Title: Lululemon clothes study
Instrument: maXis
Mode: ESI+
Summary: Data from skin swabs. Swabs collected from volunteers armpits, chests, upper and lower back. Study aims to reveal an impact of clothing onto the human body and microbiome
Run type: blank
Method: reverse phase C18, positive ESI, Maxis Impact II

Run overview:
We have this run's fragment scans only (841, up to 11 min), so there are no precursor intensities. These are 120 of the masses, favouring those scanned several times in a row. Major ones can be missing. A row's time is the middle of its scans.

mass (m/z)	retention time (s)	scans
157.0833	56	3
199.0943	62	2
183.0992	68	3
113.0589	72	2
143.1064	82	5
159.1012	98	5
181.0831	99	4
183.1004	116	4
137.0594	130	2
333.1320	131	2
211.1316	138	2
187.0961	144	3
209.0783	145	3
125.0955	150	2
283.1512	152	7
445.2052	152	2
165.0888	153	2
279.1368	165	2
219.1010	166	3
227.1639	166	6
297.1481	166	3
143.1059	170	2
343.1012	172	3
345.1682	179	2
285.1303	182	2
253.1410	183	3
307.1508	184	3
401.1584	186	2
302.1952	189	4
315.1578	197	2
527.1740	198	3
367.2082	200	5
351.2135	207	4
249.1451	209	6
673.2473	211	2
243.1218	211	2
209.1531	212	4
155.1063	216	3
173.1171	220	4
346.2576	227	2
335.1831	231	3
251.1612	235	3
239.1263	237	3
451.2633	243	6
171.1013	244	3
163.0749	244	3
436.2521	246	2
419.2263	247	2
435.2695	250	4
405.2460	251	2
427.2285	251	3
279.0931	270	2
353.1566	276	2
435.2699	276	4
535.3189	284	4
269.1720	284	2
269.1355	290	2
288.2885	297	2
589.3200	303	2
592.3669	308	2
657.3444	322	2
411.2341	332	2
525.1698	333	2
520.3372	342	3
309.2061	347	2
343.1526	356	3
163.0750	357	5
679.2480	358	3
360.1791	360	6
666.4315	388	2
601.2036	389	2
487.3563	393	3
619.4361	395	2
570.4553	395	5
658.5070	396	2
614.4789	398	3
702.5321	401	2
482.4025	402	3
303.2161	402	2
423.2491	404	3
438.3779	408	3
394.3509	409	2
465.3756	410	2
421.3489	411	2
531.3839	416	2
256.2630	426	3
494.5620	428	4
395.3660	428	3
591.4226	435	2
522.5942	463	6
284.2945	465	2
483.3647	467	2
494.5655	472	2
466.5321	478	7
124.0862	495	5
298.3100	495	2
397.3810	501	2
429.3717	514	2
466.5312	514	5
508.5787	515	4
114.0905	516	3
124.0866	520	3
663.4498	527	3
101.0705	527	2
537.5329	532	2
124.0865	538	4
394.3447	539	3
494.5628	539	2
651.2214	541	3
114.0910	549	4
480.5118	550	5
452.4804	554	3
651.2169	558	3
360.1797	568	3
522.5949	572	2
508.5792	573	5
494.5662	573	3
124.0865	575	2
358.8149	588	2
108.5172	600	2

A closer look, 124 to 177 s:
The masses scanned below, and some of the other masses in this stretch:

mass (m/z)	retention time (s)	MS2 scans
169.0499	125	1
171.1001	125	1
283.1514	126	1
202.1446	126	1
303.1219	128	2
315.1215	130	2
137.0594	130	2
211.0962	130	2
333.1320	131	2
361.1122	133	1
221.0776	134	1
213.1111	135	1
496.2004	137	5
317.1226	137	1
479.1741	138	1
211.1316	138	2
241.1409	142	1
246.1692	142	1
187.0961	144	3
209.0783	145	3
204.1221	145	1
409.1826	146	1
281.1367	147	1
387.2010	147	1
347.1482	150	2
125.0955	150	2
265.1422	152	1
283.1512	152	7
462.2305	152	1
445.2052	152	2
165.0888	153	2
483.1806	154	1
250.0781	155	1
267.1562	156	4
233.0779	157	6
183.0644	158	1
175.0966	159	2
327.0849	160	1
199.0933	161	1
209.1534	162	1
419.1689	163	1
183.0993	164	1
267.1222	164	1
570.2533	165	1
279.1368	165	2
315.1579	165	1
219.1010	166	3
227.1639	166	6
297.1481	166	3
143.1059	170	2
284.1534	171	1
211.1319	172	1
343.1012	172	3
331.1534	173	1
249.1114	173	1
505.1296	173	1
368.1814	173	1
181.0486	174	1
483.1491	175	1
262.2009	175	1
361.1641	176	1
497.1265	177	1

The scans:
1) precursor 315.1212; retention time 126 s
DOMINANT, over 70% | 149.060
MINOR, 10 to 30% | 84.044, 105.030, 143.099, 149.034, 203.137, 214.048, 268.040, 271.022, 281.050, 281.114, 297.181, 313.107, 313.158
Ion formula C18H19O5+; adduct and structure open. A better scan would help confirm this. Some main peaks are unassigned, so the spectrum may be mixed.

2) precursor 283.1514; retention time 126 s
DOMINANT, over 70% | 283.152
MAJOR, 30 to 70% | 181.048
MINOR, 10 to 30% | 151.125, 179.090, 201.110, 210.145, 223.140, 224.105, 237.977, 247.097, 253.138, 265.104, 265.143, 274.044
Tentative composition C15H23O5+. A better scan would help confirm this.

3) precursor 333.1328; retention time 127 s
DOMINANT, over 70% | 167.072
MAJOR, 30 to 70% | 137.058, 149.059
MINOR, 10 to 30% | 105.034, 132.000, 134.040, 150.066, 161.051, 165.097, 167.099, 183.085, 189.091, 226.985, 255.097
Tentative composition C18H21O6+. A better scan would help confirm this. (p = 0.79).
Annotated peaks: 189.091 = C12H13O2+ loss of C6H8O4 | 183.085 = C6H15O6+ loss of C12H6 | 167.072 = C9H11O3+ loss of C9H10O3 | 149.059 = C9H9O2+ loss of C9H12O4 | 137.058 = C8H9O2+ loss of C10H12O4 | 105.034 = C7H5O+

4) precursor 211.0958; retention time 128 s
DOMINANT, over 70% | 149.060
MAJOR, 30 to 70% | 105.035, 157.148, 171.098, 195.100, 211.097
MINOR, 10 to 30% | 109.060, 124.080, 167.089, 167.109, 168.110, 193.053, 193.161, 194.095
Tentative composition C11H15O4+.

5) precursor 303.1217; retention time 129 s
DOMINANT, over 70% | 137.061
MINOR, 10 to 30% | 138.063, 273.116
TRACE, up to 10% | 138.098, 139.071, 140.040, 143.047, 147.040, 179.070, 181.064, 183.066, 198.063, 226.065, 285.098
Ion C17H19O5+, likely [M+H]+ of C17H18O5; structure open. (p = 0.84).
Annotated peaks: 183.066 = C9H11O4+ loss of C8H8O | 181.064 = C13H9O+ loss of C4H10O4 | 179.070 = C10H11O3+ loss of C7H8O2 | 137.061 = C8H9O2+ loss of C9H10O3

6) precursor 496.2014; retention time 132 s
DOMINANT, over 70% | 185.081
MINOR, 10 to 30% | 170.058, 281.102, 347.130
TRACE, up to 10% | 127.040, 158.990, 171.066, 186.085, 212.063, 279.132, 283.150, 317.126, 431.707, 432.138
Ion C20H34NO13+, likely [M+NH4]+ of C20H30O13; structure open. (p = 0.83).
Annotated peaks: 347.130 = C15H23O9+ loss of C5H11NO4 | 185.081 = C9H13O4+ | 171.066 = C8H11O4+ | 127.040 = C6H7O3+

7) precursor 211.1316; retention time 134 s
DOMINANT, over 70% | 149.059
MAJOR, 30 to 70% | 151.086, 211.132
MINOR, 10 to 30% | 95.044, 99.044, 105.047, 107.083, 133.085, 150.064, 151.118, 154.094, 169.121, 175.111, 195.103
Ion formula C12H19O3+; adduct and structure open. A better scan would help confirm this.

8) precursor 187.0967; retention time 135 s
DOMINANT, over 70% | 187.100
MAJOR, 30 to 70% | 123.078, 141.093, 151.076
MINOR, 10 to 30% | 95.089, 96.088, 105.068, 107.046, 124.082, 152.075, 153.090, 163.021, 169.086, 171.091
Precursor loses H2O to 169.086, 2 H2O to 151.076, CH2O2 to 141.093. By mass alone: 141.093 C8H13O2+. No confident formula. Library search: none.

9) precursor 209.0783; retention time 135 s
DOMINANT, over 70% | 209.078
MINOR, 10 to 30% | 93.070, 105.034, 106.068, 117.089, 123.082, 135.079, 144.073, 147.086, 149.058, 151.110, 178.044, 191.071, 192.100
Tentative composition C11H13O4+. A better scan would help confirm this.

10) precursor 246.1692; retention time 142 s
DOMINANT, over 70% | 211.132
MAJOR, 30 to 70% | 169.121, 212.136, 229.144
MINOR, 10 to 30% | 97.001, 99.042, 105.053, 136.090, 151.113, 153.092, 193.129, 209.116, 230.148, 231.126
Ion formula C12H24NO4+; adduct and structure open. (p = 1.00).
Annotated peaks: 229.144 = C12H21O4+ loss of NH3 | 211.132 = C12H19O3+ loss of H2O + NH3 | 169.121 = C10H17O2+ loss of C2H7NO2 | 153.092 = C9H13O2+ | 151.113 = C10H15O+

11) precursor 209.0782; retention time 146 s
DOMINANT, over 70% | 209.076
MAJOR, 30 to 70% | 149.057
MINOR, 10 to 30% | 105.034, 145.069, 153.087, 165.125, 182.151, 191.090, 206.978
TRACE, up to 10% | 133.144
Tentative composition C9H14NaO4+.

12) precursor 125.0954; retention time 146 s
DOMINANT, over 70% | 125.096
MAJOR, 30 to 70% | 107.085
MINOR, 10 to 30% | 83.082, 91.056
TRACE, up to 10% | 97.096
Ion C8H13O+, likely [M+H]+ of C8H12O; structure open. (p = 0.79).
Annotated peaks: 125.096 = C8H13O+ (precursor) | 107.085 = C8H11+ loss of H2O | 91.056 = C7H7+
Structure candidates for C8H12O [M+H]+, most likely first: 2,3-dimethylcyclohex-3-en-1-one, CC1=CCCC(=O)C1C: 0.07 | 5-Methyl-3-methylene-5-hexen-2-one, C=C(C)CC(=C)C(C)=O: 0.04 | 1-(1-methylcyclopent-2-en-1-yl)ethanone, CC(=O)C1(C)C=CCC1: 0.04 | not listed: 0.85

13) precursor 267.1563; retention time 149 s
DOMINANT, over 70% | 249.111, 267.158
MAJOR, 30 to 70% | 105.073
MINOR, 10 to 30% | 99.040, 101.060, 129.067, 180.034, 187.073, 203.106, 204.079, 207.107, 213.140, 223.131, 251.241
Tentative composition C15H23O4+. A better scan would help confirm this.

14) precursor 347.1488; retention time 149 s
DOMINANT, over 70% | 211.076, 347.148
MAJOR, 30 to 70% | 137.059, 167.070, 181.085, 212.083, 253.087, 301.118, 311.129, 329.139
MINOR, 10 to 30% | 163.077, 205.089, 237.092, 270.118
Ion C19H23O6+, likely [M+H]+ of C19H22O6; structure open. (p = 0.73).
Annotated peaks: 347.148 = C19H23O6+ (precursor) | 329.139 = C19H21O5+ loss of H2O | 311.129 = C19H19O4+ loss of 2 H2O | 253.087 = C16H13O3+ | 237.092 = C16H13O2+ | 211.076 = C14H11O2+ loss of C5H12O4 | 181.085 = C10H13O3+ loss of C9H10O3 | 167.070 = C9H11O3+ loss of C10H12O3 | 163.077 = C10H11O2+ loss of C9H12O4 | 137.059 = C8H9O2+

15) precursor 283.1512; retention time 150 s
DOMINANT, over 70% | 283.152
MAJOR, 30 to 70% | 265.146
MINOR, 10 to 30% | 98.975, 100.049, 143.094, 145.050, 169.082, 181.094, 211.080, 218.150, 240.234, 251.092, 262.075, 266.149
Tentative composition C15H23O5+. A better scan would help confirm this. Some main peaks are unassigned, so the spectrum may be mixed.

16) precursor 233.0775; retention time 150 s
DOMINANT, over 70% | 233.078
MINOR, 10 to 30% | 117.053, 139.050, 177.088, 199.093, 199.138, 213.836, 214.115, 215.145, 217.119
Tentative composition C11H14NaO4+. This ion alone may not settle the call.

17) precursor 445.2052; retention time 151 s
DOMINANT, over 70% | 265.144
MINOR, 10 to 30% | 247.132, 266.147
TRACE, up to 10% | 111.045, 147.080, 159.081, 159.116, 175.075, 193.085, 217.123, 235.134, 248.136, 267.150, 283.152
[M+H]+ of C21H32O10; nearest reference CC(C=CC1(O)C2(C)COC1(C)CC(OC1OC(CO)C(O)C(O)C1O)C2)=CC(=O)O, or a close isomer.
Annotated peaks: 265.144 = C15H21O4+ loss of C6H12O6 | 247.132 = C15H19O3+ loss of C6H14O7 | 217.123 = C14H17O2+ | 193.085 = C11H13O3+ | 175.075 = C11H11O2+ | 159.116 = C12H15+ | 159.081 = C11H11O+ | 147.080 = C10H11O+ | 111.045 = C6H7O2+

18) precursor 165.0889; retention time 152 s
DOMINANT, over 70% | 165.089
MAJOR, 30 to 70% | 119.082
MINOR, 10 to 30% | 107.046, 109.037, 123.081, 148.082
Tentatively gamma-Octanolactone, CCCCC1CCC(=O)O1 or a related isomer (C8H14O2, [M+Na]+). (p = 0.64).
Annotated peaks: 165.089 = C8H14NaO2+ (precursor) | 123.081 = C8H11O+ | 107.046 = C5H8NaO+ loss of C3H6O
Structure candidates for C8H14O2 [M+Na]+, most likely first: gamma-Octanolactone, CCCCC1CCC(=O)O1: 0.49 | 3,5,6-trimethyloxan-2-one, CC1CC(C)C(C)OC1=O: 0.04 | not listed: 0.47

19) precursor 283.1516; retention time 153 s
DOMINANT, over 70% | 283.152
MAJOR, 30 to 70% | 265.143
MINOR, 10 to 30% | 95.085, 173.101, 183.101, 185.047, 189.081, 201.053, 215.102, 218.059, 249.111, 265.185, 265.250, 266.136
Tentative composition C15H23O5+. A better scan would help confirm this.

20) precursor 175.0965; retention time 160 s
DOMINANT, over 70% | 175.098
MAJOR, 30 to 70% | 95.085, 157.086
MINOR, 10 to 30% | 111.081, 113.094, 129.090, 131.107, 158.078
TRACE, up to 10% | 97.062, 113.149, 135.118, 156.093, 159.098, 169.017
Ion formula C8H15O4+; adduct and structure open. A better scan would help confirm this. (p = 0.96).
Annotated peaks: 175.098 = C8H15O4+ (precursor) | 157.086 = C8H13O3+ loss of H2O | 131.107 = C7H15O2+ loss of CO2 | 129.090 = C7H13O2+ loss of CH2O2 | 111.081 = C7H11O+ loss of CH2O2 + H2O | 95.085 = C7H11+ loss of CH4O4

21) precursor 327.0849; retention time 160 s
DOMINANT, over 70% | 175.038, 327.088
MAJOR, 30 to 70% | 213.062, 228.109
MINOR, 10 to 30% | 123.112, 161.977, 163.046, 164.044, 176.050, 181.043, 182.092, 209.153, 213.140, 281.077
Tentative composition C18H15O6+. A better scan would help confirm this. Some main peaks are unassigned, so the spectrum may be mixed.

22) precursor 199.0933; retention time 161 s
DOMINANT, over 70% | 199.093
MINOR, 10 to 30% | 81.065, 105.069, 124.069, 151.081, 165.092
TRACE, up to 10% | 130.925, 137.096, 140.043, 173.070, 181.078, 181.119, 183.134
Ion formula C8H16NaO4+; adduct and structure open. This ion alone may not settle the call.

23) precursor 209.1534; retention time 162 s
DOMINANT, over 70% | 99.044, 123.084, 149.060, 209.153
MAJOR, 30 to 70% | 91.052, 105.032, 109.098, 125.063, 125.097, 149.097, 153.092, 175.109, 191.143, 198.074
Ion formula C13H21O2+; adduct and structure open.

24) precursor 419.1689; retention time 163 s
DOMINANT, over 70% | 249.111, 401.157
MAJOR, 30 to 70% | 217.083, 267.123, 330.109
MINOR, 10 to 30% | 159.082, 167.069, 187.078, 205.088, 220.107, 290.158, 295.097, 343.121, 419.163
[M+H]+ of C22H26O8; best candidate, uncertain: syringaresinol, COc1cc(C2OCC3C(c4cc(OC)c(O)c(OC)c4)OCC23)cc(OC)c1O. (p = 0.61). Likely class: Furanoid lignans.
Annotated peaks: 401.157 = C22H25O7+ loss of H2O | 343.121 = C19H19O6+ loss of C3H8O2 | 267.123 = C14H19O5+ loss of C8H8O3 | 249.111 = C14H17O4+ loss of C8H10O4 | 205.088 = C12H13O3+ | 167.069 = C9H11O3+ | 159.082 = C11H11O+
Structure candidates for C22H26O8 [M+H]+, most likely first: syringaresinol, COc1cc(C2OCC3C(c4cc(OC)c(O)c(OC)c4)OCC23)cc(OC)c1O: 0.61 | not listed: 0.39

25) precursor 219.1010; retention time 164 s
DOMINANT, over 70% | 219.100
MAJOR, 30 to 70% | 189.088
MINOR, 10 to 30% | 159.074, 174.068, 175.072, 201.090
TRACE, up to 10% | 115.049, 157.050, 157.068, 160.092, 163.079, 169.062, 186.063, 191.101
Ion formula C13H15O3+; adduct and structure open. A better scan would help confirm this.

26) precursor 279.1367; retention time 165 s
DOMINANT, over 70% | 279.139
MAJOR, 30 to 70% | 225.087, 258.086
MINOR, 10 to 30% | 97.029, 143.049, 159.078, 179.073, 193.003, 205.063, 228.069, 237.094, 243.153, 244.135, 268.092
Tentative composition C19H19O2+. May be an in-source fragment. Some main peaks are unassigned, so the spectrum may be mixed.

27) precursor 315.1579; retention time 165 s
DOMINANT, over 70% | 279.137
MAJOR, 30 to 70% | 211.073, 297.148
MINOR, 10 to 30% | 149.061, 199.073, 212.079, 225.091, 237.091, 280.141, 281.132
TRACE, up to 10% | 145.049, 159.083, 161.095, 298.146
Ion C19H23O4+, likely [M+H]+ of C19H22O4; structure open. (p = 0.76).
Annotated peaks: 297.148 = C19H21O3+ loss of H2O | 279.137 = C19H19O2+ loss of 2 H2O | 237.091 = C16H13O2+ | 225.091 = C15H13O2+ loss of C4H10O2 | 211.073 = C14H11O2+ loss of C5H12O2 | 161.095 = C11H13O+ loss of C8H10O3 | 149.061 = C9H9O2+ loss of C10H14O2 | 145.049 = C6H9O4+ loss of C13H14

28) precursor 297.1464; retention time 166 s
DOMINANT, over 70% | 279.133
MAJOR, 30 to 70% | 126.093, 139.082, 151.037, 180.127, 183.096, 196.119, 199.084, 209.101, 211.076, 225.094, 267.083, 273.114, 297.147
Tentative composition C19H21O3+. A better scan would help confirm this. Some main peaks are unassigned, so the spectrum may be mixed.

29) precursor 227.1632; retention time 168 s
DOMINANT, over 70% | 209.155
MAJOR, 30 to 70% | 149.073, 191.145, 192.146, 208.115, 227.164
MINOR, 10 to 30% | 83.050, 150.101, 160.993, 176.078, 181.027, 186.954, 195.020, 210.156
Tentative composition C13H23O3+. Some main peaks are unassigned, so the spectrum may be mixed.

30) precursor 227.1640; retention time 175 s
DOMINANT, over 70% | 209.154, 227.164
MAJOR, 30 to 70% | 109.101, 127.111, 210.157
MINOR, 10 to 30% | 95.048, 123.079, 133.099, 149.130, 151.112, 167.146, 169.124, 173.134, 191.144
Ion formula C13H23O3+; adduct and structure open. (p = 1.00).
Annotated peaks: 227.164 = C13H23O3+ (precursor) | 209.154 = C13H21O2+ loss of H2O | 191.144 = C13H19O+ loss of 2 H2O | 173.134 = C13H17+ loss of 3 H2O | 169.124 = C10H17O2+ loss of C3H6O | 151.112 = C10H15O+ loss of C3H8O2 | 127.111 = C8H15O+ loss of C5H8O2 | 123.079 = C8H11O+ loss of C5H12O2 | 109.101 = C8H13+ loss of C5H10O3 | 95.048 = C6H7O+ loss of C7H16O2

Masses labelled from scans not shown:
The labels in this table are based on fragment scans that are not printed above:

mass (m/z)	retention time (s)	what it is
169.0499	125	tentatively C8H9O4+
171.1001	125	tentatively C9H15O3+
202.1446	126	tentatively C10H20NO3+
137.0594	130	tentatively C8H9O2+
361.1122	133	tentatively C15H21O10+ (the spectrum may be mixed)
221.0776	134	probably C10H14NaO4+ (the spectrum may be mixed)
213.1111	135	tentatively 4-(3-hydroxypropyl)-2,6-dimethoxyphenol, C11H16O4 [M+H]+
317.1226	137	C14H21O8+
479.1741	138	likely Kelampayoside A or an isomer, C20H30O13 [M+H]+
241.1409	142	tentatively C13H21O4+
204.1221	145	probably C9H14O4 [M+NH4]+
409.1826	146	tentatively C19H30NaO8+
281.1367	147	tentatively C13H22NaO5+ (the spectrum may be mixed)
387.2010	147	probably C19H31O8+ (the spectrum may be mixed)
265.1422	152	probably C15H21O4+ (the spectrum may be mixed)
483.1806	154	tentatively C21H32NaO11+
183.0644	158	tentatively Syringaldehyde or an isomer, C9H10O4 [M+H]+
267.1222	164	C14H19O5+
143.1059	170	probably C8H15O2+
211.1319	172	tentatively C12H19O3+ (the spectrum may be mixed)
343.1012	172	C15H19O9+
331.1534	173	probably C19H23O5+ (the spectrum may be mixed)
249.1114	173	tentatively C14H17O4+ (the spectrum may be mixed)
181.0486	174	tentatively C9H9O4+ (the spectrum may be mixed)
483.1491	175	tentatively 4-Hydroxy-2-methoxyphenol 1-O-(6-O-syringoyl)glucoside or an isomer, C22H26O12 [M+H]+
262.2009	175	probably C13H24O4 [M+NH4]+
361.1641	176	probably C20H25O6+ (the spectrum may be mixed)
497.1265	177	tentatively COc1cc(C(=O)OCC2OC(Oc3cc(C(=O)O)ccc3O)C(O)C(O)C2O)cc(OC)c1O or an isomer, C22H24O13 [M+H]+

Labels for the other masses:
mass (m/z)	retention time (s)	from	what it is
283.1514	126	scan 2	tentatively C15H23O5+
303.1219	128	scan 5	probably C17H18O5 [M+H]+
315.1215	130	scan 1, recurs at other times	probably C18H19O5+ (the spectrum may be mixed) (perhaps background, or a peak's tail)
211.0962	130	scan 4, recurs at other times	tentatively C11H15O4+ (perhaps background, or a peak's tail)
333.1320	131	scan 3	tentatively C18H21O6+
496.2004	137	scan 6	probably C20H30O13 [M+NH4]+
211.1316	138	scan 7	probably C12H19O3+
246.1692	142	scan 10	C12H24NO4+
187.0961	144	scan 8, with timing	probably [M+H]+ of the molecule that gives 204.1221 (C9H14O4)
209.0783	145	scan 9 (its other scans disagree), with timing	tentatively C11H13O4+, though it may just be [M+Na]+ of the molecule that gives 204.1221 (C9H14O4)
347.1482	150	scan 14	probably C19H22O6 [M+H]+
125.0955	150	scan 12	probably C8H12O [M+H]+
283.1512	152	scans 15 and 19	tentatively C15H23O5+ (the spectrum may be mixed)
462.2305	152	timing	probably [M+NH4]+ of the molecule that gives 445.2052 (C21H32O10)
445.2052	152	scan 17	tentatively CC(C=CC1(O)C2(C)COC1(C)CC(OC1OC(CO)C(O)C(O)C1O)C2)=CC(=O)O or an isomer, C21H32O10 [M+H]+
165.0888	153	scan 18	tentatively gamma-Octanolactone or an isomer, C8H14O2 [M+Na]+
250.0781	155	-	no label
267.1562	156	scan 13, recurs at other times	tentatively C15H23O4+ (perhaps background, or a peak's tail)
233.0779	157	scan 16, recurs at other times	tentatively C11H14NaO4+ (perhaps background, or a peak's tail)
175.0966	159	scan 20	probably C8H15O4+
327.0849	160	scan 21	tentatively C18H15O6+ (the spectrum may be mixed)
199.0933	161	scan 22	probably C8H16NaO4+
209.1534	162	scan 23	probably C13H21O2+
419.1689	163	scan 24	tentatively syringaresinol, C22H26O8 [M+H]+
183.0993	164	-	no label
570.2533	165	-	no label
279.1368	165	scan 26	tentatively C19H19O2+ (the spectrum may be mixed)
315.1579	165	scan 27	probably C19H22O4 [M+H]+
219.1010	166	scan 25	probably C13H15O3+
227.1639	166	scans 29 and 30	tentatively C13H23O3+ (the spectrum may be mixed)
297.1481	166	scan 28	tentatively C19H21O3+ (the spectrum may be mixed)
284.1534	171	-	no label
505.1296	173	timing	probably [M+Na]+ of the molecule that gives 483.1491 (C22H26O12)
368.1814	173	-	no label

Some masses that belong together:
- At 145 s, 2 masses probably come from one molecule, C9H14O4: 204.1221 [M+NH4]+ and 187.0961 [M+H]+.
- At 152 s, 2 masses probably come from one molecule, tentatively CC(C=CC1(O)C2(C)COC1(C)CC(OC1OC(CO)C(O)C(O)C1O)C2)=CC(=O)O or an isomer (C21H32O10): 445.2052 [M+H]+ and 462.2305 [M+NH4]+.
- At 175 s, 2 masses probably come from one molecule, tentatively 4-Hydroxy-2-methoxyphenol 1-O-(6-O-syringoyl)glucoside or an isomer (C22H26O12): 483.1491 [M+H]+ and 505.1296 [M+Na]+.